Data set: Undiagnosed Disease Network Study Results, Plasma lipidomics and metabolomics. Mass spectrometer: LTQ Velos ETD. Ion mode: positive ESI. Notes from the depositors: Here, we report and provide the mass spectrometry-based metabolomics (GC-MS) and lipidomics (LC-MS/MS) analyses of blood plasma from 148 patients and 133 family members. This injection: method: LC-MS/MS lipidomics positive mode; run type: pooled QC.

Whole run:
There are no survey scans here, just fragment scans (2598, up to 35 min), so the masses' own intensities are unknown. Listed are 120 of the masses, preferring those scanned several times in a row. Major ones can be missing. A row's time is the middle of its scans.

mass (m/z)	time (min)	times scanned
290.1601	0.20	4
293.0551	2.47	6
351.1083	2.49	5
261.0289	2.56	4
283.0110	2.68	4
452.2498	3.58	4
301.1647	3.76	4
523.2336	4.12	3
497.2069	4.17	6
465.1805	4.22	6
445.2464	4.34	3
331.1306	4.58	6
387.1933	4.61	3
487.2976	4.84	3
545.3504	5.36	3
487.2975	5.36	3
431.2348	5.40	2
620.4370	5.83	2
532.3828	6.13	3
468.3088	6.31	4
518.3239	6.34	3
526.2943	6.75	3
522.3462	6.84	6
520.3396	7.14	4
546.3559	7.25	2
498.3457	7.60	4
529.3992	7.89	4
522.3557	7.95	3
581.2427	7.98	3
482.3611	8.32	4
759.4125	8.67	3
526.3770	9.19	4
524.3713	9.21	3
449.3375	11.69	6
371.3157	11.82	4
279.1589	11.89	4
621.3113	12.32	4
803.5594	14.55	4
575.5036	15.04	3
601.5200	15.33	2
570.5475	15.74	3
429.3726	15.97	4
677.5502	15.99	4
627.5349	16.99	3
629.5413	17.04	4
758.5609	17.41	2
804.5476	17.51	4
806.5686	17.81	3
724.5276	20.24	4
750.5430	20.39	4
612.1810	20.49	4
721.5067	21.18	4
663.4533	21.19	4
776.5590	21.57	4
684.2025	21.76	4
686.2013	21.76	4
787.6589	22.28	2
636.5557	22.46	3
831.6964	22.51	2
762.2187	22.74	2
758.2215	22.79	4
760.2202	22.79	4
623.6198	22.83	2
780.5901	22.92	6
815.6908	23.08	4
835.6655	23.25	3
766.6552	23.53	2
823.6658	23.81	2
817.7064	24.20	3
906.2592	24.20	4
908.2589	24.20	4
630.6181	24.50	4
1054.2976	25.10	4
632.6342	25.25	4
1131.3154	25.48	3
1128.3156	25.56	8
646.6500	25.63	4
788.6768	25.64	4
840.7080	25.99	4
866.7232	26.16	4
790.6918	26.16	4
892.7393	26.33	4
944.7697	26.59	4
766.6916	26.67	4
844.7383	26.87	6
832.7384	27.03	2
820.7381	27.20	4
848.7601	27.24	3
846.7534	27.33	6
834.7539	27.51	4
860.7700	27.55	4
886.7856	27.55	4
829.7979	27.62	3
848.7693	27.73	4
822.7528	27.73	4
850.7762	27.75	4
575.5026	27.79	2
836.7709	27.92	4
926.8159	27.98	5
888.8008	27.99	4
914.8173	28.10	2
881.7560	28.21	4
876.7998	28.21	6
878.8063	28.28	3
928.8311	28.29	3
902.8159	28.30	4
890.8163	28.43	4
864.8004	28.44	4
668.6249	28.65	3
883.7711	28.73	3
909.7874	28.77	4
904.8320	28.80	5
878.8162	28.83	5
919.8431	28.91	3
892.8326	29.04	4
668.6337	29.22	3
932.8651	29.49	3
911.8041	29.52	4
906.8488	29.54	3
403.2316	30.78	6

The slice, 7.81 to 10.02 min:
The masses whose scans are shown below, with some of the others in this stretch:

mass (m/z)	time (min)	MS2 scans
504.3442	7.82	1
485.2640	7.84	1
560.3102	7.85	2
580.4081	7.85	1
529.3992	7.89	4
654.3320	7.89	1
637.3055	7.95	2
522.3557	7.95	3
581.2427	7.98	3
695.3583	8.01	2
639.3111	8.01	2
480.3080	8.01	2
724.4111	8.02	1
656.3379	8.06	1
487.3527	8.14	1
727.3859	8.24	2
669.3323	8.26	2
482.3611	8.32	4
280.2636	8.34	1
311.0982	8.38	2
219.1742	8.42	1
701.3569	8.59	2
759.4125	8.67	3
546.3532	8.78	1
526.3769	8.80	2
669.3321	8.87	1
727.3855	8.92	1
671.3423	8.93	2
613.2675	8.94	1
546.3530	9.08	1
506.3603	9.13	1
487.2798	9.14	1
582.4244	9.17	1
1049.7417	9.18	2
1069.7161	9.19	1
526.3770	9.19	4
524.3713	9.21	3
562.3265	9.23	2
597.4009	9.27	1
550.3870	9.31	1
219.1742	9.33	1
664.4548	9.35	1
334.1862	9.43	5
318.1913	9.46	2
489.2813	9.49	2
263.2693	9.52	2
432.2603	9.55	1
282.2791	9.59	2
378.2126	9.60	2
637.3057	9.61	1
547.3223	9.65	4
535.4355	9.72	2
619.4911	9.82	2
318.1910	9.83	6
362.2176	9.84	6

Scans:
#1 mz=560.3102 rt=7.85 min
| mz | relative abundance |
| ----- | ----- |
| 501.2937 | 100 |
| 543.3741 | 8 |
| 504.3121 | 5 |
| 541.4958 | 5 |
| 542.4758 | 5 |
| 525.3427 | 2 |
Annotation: Ion formula C26H52KNO7P+; adduct and structure open. A better scan would help confirm this.

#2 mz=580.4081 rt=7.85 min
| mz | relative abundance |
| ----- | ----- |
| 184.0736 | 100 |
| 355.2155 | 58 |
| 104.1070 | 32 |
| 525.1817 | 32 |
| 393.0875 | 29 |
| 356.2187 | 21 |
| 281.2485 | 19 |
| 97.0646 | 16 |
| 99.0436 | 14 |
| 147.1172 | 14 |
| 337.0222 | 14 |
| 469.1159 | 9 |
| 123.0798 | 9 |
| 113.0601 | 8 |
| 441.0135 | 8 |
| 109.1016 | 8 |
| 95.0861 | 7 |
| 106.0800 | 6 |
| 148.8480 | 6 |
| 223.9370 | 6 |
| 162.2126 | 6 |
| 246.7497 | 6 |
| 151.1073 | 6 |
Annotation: Best ion formula, uncertain: C28H59N3O7P+. A better scan would help confirm this.
Annotated peaks:
  281.2485 C18H33O2+
  184.0736 C5H15NO4P+
  151.1073 C5H15N2O3+
  147.1172 C11H15+
  123.0798 C8H11O+
  113.0601 C6H9O2+
  109.1016 C8H13+
  104.1070 C5H14NO+
  99.0436 C5H7O2+
  97.0646 C6H9O+
  95.0861 C7H11+

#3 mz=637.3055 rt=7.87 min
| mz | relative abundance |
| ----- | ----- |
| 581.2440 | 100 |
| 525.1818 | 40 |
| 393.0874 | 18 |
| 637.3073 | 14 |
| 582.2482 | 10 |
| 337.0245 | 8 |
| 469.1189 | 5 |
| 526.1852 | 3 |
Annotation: Best ion formula, uncertain: C33H51O8P2+.
Annotated peaks:
  637.3073 precursor
  581.2440 C29H43O8P2+ (loss of C4H8)
  525.1818 C25H35O8P2+ (loss of C8H16)
  469.1189 C21H27O8P2+ (loss of C12H24)
  393.0874 C15H23O8P2+
  337.0245 C11H15O8P2+
Structure candidates for C33H50O8P2 [M+H]+, most likely first:
  CC(C)(C)c1ccc(OP2(=O)OCC3(CO2)COP(=O)(Oc2ccc(C(C)(C)C)cc2C(C)(C)C)OC3)c(C(C)(C)C)c1, p=47%
  other, p=53%

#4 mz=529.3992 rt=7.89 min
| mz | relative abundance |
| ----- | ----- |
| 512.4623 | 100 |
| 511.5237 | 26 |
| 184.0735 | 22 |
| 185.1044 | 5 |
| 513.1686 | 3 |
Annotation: Best ion formula, uncertain: C32H53N2O4+. A better scan would help confirm this. Much of the strong signal is not assigned to this ion.

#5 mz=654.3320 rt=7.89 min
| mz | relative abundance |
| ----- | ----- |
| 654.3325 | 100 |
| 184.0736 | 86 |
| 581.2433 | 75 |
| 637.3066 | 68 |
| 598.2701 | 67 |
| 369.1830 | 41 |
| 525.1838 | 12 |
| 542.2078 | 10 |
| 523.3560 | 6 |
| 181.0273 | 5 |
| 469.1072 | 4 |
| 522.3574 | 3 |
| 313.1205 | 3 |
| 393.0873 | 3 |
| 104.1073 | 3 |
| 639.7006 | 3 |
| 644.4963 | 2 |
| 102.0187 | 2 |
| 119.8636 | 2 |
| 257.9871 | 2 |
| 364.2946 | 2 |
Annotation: Best ion formula, uncertain: C33H54NO8P2+. A better scan would help confirm this.
Annotated peaks:
  654.3325 precursor
  637.3066 C33H51O8P2+ (loss of NH3)
  598.2701 C29H46NO8P2+ (loss of C4H8)
  581.2433 C29H43O8P2+ (loss of C4H11N)
  542.2078 C25H38NO8P2+ (loss of C8H16)
  523.3560 C30H52O5P+ (loss of C3H2NO3P)
  369.1830 C19H30O5P+
  184.0736 C5H15NO4P+

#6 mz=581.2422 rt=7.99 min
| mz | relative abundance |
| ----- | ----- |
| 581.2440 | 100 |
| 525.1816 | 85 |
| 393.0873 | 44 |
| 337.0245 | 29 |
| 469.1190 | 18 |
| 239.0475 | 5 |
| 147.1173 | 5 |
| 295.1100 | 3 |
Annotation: Neutral losses: C4H8 to 525.1816. By mass alone: 147.1173 C11H15+. Candidate ion formulas, none certain: C29H43O8P2+ 0.15. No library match.

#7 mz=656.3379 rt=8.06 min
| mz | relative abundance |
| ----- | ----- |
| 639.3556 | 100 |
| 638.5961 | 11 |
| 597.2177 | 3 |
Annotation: Best ion formula, uncertain: C33H54NO8P2+. The selected precursor is its M+2 isotope peak.

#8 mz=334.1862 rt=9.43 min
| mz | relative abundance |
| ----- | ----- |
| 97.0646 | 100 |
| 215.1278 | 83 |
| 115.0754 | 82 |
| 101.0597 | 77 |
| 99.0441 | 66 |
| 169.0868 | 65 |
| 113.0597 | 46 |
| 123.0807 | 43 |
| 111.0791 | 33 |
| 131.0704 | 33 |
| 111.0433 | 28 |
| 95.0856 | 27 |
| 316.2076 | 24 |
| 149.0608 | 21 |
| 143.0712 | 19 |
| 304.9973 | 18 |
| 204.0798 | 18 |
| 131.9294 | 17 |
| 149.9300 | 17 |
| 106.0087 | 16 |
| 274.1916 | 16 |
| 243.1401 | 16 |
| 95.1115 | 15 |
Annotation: Best ion formula, uncertain: C15H28NO7+. This spectrum alone may not be enough to confirm it.
Annotated peaks:
  215.1278 C11H19O4+ (loss of C4H9NO3)
  169.0868 C9H13O3+ (loss of C6H15NO4)
  149.0608 C9H9O2+
  143.0712 C7H11O3+ (loss of C8H17NO4)
  131.0704 C6H11O3+
  123.0807 C8H11O+
  115.0754 C6H11O2+
  113.0597 C6H9O2+
  111.0433 C6H7O2+
  101.0597 C5H9O2+
  99.0441 C5H7O2+
  97.0646 C6H9O+
  95.0856 C7H11+

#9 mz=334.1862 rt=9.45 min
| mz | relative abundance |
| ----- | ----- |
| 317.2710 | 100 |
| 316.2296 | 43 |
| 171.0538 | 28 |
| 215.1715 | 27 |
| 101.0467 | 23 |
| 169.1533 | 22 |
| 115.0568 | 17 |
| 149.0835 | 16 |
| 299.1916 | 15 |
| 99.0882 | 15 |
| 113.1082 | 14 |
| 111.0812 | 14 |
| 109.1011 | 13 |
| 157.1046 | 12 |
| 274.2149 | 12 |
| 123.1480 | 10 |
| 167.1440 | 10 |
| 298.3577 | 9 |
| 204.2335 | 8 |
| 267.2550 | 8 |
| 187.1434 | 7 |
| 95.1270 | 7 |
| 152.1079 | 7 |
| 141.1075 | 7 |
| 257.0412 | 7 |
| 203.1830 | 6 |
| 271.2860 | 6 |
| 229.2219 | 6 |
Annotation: By mass alone: 111.0812 C7H11O+, 109.1011 C8H13+. No confident formula. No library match.

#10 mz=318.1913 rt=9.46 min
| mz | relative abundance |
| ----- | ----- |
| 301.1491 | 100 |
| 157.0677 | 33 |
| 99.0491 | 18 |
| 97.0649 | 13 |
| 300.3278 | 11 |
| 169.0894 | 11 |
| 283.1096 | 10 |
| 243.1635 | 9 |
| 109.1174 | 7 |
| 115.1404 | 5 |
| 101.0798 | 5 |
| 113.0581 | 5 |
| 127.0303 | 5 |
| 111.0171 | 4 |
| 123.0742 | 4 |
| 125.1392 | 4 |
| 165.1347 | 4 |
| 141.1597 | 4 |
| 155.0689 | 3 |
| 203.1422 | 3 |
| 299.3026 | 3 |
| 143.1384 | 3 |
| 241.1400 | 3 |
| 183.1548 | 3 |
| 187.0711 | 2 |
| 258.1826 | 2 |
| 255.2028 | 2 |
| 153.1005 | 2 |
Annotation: Ion formula C15H28NO6+; adduct and structure open. A better scan would help confirm this.

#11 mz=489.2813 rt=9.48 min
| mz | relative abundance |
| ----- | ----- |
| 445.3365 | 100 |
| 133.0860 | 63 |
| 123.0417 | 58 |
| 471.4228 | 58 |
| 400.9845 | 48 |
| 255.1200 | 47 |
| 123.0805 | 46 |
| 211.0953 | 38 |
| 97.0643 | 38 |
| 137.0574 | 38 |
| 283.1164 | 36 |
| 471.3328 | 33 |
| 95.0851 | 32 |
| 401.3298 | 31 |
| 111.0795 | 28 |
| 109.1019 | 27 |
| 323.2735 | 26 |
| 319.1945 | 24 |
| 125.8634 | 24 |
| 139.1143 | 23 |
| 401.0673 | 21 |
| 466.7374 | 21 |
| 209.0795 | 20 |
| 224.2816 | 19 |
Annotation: By mass alone: 133.0860 C6H13O3+, 123.0805 C8H11O+, 109.1019 C8H13+, 95.0851 C7H11+. Possible markers: 133.0860 (polyethylene glycol unit). No confident formula. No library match.

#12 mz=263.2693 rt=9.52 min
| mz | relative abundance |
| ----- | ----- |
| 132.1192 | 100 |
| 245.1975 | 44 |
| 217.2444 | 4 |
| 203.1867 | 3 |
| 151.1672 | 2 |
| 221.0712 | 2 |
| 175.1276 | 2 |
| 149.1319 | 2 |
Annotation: Best ion formula, uncertain: C14H35N2O2+. A better scan would help confirm this. Much of the strong signal is not assigned to this ion.

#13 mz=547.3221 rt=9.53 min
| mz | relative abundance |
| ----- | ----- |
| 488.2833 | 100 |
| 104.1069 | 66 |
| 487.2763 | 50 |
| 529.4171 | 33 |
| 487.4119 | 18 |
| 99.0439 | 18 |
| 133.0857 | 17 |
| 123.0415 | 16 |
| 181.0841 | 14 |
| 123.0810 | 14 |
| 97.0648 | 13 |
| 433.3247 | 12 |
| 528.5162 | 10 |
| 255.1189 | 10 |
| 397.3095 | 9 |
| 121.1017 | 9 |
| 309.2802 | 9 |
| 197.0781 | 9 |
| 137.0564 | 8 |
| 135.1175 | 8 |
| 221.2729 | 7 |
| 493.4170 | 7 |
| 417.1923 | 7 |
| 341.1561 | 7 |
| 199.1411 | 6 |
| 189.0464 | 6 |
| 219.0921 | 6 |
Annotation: By mass alone: 135.1175 C10H15+, 123.0810 C8H11O+, 121.1017 C9H13+, 104.1069 C5H14NO+, 99.0439 C5H7O2+, 97.0648 C6H9O+. Possible markers: 104.1069 (choline). No confident formula. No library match.

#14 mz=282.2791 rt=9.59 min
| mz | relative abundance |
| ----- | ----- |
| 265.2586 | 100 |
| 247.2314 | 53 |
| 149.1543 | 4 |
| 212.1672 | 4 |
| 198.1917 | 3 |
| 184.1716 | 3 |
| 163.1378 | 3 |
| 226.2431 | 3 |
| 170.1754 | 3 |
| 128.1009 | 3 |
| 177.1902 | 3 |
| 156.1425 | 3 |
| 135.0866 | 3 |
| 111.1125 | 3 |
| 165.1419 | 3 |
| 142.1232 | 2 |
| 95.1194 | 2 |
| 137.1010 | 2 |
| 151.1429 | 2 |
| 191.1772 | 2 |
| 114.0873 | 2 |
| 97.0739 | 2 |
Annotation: Best ion formula, uncertain: C18H36NO+. Much of the strong signal is not assigned to this ion.

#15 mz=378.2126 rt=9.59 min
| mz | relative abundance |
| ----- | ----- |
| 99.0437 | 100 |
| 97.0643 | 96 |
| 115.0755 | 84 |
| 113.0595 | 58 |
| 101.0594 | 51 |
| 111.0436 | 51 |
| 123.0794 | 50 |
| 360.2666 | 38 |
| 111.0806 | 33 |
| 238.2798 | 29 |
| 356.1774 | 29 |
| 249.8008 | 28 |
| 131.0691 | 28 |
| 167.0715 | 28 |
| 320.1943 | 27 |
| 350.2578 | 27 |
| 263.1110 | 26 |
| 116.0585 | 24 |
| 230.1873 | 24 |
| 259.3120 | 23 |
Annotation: Best ion formula, uncertain: C17H32NO8+. This spectrum alone may not be enough to confirm it.
Annotated peaks:
  115.0755 C6H11O2+
  113.0595 C6H9O2+
  111.0806 C7H11O+
  111.0436 C6H7O2+
  101.0594 C5H9O2+
  99.0437 C5H7O2+
  97.0643 C6H9O+
Structure candidates for C17H28O8 [M+NH4]+, most likely first:
  C(OCC(COCC1CO1)(COCC1CO1)COCC1CO1)C1CO1, p=13%
  other, p=87%

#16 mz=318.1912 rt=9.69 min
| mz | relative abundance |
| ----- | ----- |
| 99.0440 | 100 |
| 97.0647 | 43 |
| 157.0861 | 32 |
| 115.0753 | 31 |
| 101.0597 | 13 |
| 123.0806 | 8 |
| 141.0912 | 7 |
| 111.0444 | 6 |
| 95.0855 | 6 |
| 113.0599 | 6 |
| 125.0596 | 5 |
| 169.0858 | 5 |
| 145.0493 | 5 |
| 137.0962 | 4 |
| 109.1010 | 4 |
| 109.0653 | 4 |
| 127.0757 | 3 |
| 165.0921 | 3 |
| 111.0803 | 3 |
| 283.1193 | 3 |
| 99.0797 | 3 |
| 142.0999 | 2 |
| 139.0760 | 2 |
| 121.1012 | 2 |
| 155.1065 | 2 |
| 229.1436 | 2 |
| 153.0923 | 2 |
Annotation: Ion C15H28NO6+, likely [M+NH4]+ of C15H24O6; structure open.
Annotated peaks:
  169.0858 C9H13O3+ (loss of C6H15NO3)
  157.0861 C8H13O3+ (loss of C7H15NO3)
  145.0493 C6H9O4+ (loss of C9H19NO2)
  141.0912 C8H13O2+ (loss of C7H15NO4)
  137.0962 C9H13O+ (loss of C6H15NO5)
  125.0596 C7H9O2+ (loss of C8H19NO4)
  123.0806 C8H11O+ (loss of C7H17NO5)
  115.0753 C6H11O2+
  113.0599 C6H9O2+
  111.0444 C6H7O2+
  101.0597 C5H9O2+
  99.0440 C5H7O2+
  97.0647 C6H9O+
  95.0855 C7H11+
Structure candidates for C15H24O6 [M+NH4]+, most likely first:
  CC=COC1C(C2COC(C)(C)O2)OC2OC(C)(C)OC21, p=11%
  other, p=89%

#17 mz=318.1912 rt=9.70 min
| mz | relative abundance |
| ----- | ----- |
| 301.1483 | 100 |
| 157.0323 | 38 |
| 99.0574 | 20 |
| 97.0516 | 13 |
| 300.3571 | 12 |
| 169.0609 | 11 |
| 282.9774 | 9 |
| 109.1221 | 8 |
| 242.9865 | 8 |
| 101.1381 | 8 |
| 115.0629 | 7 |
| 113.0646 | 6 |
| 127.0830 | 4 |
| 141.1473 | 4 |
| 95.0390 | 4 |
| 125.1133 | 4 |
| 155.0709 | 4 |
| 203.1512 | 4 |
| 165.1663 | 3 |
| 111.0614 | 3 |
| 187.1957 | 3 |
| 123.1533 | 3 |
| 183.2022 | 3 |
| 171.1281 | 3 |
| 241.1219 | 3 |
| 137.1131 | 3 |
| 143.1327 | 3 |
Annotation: Ion formula C15H28NO6+; adduct and structure open. A better scan would help confirm this. Much of the strong signal is not assigned to this ion.

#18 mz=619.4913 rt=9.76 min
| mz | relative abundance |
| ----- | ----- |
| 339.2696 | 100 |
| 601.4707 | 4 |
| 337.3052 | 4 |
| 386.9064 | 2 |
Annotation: Candidate ion formulas, none certain: C38H67O6+ 0.16. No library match.

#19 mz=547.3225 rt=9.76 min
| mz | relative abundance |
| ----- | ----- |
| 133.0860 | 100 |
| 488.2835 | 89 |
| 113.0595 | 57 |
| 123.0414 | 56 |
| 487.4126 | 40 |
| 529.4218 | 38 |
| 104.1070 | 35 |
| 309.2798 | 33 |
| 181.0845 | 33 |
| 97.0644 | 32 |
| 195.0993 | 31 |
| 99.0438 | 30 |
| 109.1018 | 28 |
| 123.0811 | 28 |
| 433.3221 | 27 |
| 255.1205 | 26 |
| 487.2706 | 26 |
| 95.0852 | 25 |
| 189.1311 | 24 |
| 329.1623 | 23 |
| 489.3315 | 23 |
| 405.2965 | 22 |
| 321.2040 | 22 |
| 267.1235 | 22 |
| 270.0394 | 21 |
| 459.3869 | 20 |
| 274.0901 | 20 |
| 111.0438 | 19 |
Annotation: By mass alone: 133.0860 C6H13O3+, 123.0811 C8H11O+, 109.1018 C8H13+, 104.1070 C5H14NO+, 95.0852 C7H11+. Possible markers: 133.0860 (polyethylene glycol unit), 104.1070 (choline). No confident formula. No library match.

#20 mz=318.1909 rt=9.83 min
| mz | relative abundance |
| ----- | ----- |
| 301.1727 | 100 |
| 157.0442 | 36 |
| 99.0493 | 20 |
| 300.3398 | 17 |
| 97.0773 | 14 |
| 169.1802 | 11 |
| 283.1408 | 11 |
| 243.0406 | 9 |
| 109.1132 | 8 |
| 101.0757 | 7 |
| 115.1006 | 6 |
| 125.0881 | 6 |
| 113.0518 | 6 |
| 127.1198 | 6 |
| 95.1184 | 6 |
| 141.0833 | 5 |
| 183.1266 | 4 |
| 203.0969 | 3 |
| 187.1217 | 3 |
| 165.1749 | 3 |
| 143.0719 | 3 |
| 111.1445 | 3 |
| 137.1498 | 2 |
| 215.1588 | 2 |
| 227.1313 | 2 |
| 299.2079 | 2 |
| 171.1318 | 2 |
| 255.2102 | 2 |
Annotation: Ion formula C15H28NO6+; adduct and structure open. A better scan would help confirm this. Much of the strong signal is not assigned to this ion.

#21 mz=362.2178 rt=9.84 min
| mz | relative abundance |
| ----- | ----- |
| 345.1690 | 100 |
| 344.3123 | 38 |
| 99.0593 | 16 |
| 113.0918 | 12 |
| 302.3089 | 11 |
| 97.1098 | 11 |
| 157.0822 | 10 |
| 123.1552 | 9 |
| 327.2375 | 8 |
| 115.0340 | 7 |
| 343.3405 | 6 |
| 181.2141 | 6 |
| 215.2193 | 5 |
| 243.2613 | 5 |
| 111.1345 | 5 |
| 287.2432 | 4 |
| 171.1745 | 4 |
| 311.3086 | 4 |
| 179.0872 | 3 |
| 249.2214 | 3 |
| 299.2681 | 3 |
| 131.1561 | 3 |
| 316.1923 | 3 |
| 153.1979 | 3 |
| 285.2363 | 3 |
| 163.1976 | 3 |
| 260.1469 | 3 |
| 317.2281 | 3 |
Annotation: Ion formula C17H32NO7+; adduct and structure open. A better scan would help confirm this.

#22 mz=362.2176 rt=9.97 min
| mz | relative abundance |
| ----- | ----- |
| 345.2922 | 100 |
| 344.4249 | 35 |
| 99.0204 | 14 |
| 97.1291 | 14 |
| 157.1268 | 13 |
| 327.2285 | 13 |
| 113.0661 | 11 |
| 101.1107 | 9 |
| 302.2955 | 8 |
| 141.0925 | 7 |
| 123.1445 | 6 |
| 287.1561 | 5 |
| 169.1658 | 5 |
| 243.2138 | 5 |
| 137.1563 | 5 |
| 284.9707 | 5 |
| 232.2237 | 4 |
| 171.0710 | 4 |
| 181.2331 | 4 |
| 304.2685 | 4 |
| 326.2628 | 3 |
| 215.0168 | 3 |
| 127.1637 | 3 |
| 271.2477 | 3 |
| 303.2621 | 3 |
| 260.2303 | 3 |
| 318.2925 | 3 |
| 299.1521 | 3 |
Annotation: Ion formula C17H32NO7+; adduct and structure open. A better scan would help confirm this.

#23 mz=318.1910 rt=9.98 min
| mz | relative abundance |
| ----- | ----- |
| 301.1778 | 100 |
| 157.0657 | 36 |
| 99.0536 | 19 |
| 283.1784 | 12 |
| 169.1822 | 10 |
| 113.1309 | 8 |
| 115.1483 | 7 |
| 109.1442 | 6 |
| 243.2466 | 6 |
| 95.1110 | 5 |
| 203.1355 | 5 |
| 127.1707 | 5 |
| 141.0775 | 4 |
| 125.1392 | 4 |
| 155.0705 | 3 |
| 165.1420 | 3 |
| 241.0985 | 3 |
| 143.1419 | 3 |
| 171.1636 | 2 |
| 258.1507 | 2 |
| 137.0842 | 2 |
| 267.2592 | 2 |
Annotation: Ion formula C15H28NO6+; adduct and structure open. A better scan would help confirm this.

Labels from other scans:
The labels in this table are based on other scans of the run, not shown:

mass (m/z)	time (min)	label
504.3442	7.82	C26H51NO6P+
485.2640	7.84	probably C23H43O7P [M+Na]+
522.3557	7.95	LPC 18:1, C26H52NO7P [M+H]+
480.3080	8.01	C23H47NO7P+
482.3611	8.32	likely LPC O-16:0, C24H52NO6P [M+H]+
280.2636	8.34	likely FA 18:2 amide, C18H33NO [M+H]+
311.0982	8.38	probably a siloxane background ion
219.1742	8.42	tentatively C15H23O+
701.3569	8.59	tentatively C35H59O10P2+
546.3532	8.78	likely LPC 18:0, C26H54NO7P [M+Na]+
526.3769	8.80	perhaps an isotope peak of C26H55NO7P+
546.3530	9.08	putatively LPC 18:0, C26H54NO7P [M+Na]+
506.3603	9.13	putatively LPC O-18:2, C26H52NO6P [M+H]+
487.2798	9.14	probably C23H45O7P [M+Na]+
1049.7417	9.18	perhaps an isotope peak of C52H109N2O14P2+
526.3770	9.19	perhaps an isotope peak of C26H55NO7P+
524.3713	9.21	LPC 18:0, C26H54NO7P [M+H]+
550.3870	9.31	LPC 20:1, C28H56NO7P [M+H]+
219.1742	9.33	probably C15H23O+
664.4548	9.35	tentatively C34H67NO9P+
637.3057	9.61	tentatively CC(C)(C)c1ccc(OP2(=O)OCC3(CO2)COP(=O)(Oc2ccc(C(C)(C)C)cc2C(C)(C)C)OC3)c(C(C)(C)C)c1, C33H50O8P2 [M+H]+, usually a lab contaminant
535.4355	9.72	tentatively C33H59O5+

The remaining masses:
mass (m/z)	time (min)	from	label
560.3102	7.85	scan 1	probably C26H52KNO7P+
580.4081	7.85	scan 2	tentatively C28H59N3O7P+
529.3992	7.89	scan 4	tentatively C32H53N2O4+ (the spectrum may be mixed)
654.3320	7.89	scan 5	tentatively C33H54NO8P2+
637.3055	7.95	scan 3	tentatively C33H51O8P2+
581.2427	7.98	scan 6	unlabelled
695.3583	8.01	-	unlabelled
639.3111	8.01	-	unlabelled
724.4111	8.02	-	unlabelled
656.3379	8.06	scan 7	perhaps an isotope peak of C33H54NO8P2+
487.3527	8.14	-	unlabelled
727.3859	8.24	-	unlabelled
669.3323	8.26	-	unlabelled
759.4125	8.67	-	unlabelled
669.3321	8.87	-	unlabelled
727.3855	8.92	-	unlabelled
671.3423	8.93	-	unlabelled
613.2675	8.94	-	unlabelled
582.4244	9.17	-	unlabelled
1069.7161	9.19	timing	probably [2M+Na]+ of the molecule that gives 524.3713 (LPC 18:0)
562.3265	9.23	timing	probably [M+K]+ of the molecule that gives 524.3713 (LPC 18:0)
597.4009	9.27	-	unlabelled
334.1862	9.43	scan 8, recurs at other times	tentatively C15H28NO7+ (perhaps background, or a peak's tail)
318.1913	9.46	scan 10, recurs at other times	probably C15H28NO6+ (perhaps background, or a peak's tail)
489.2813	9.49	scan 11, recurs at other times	unlabelled (perhaps background, or a peak's tail)
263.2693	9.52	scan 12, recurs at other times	tentatively C14H35N2O2+ (the spectrum may be mixed) (perhaps background, or a peak's tail)
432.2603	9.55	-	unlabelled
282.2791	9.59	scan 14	tentatively C18H36NO+ (the spectrum may be mixed)
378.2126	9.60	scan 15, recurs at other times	tentatively C17H32NO8+ (perhaps background, or a peak's tail)
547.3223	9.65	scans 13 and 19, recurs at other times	unlabelled (perhaps background, or a peak's tail)
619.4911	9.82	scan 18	unlabelled
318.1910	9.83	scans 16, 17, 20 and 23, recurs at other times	probably C15H24O6 [M+NH4]+ (perhaps background, or a peak's tail)
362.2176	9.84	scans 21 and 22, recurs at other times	probably C17H32NO7+ (perhaps background, or a peak's tail)

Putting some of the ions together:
- At 9.21 min, 3 masses probably come from one molecule, LPC 18:0 (C26H54NO7P): 524.3713 [M+H]+, 562.3265 [M+K]+ and 1069.7161 [2M+Na]+.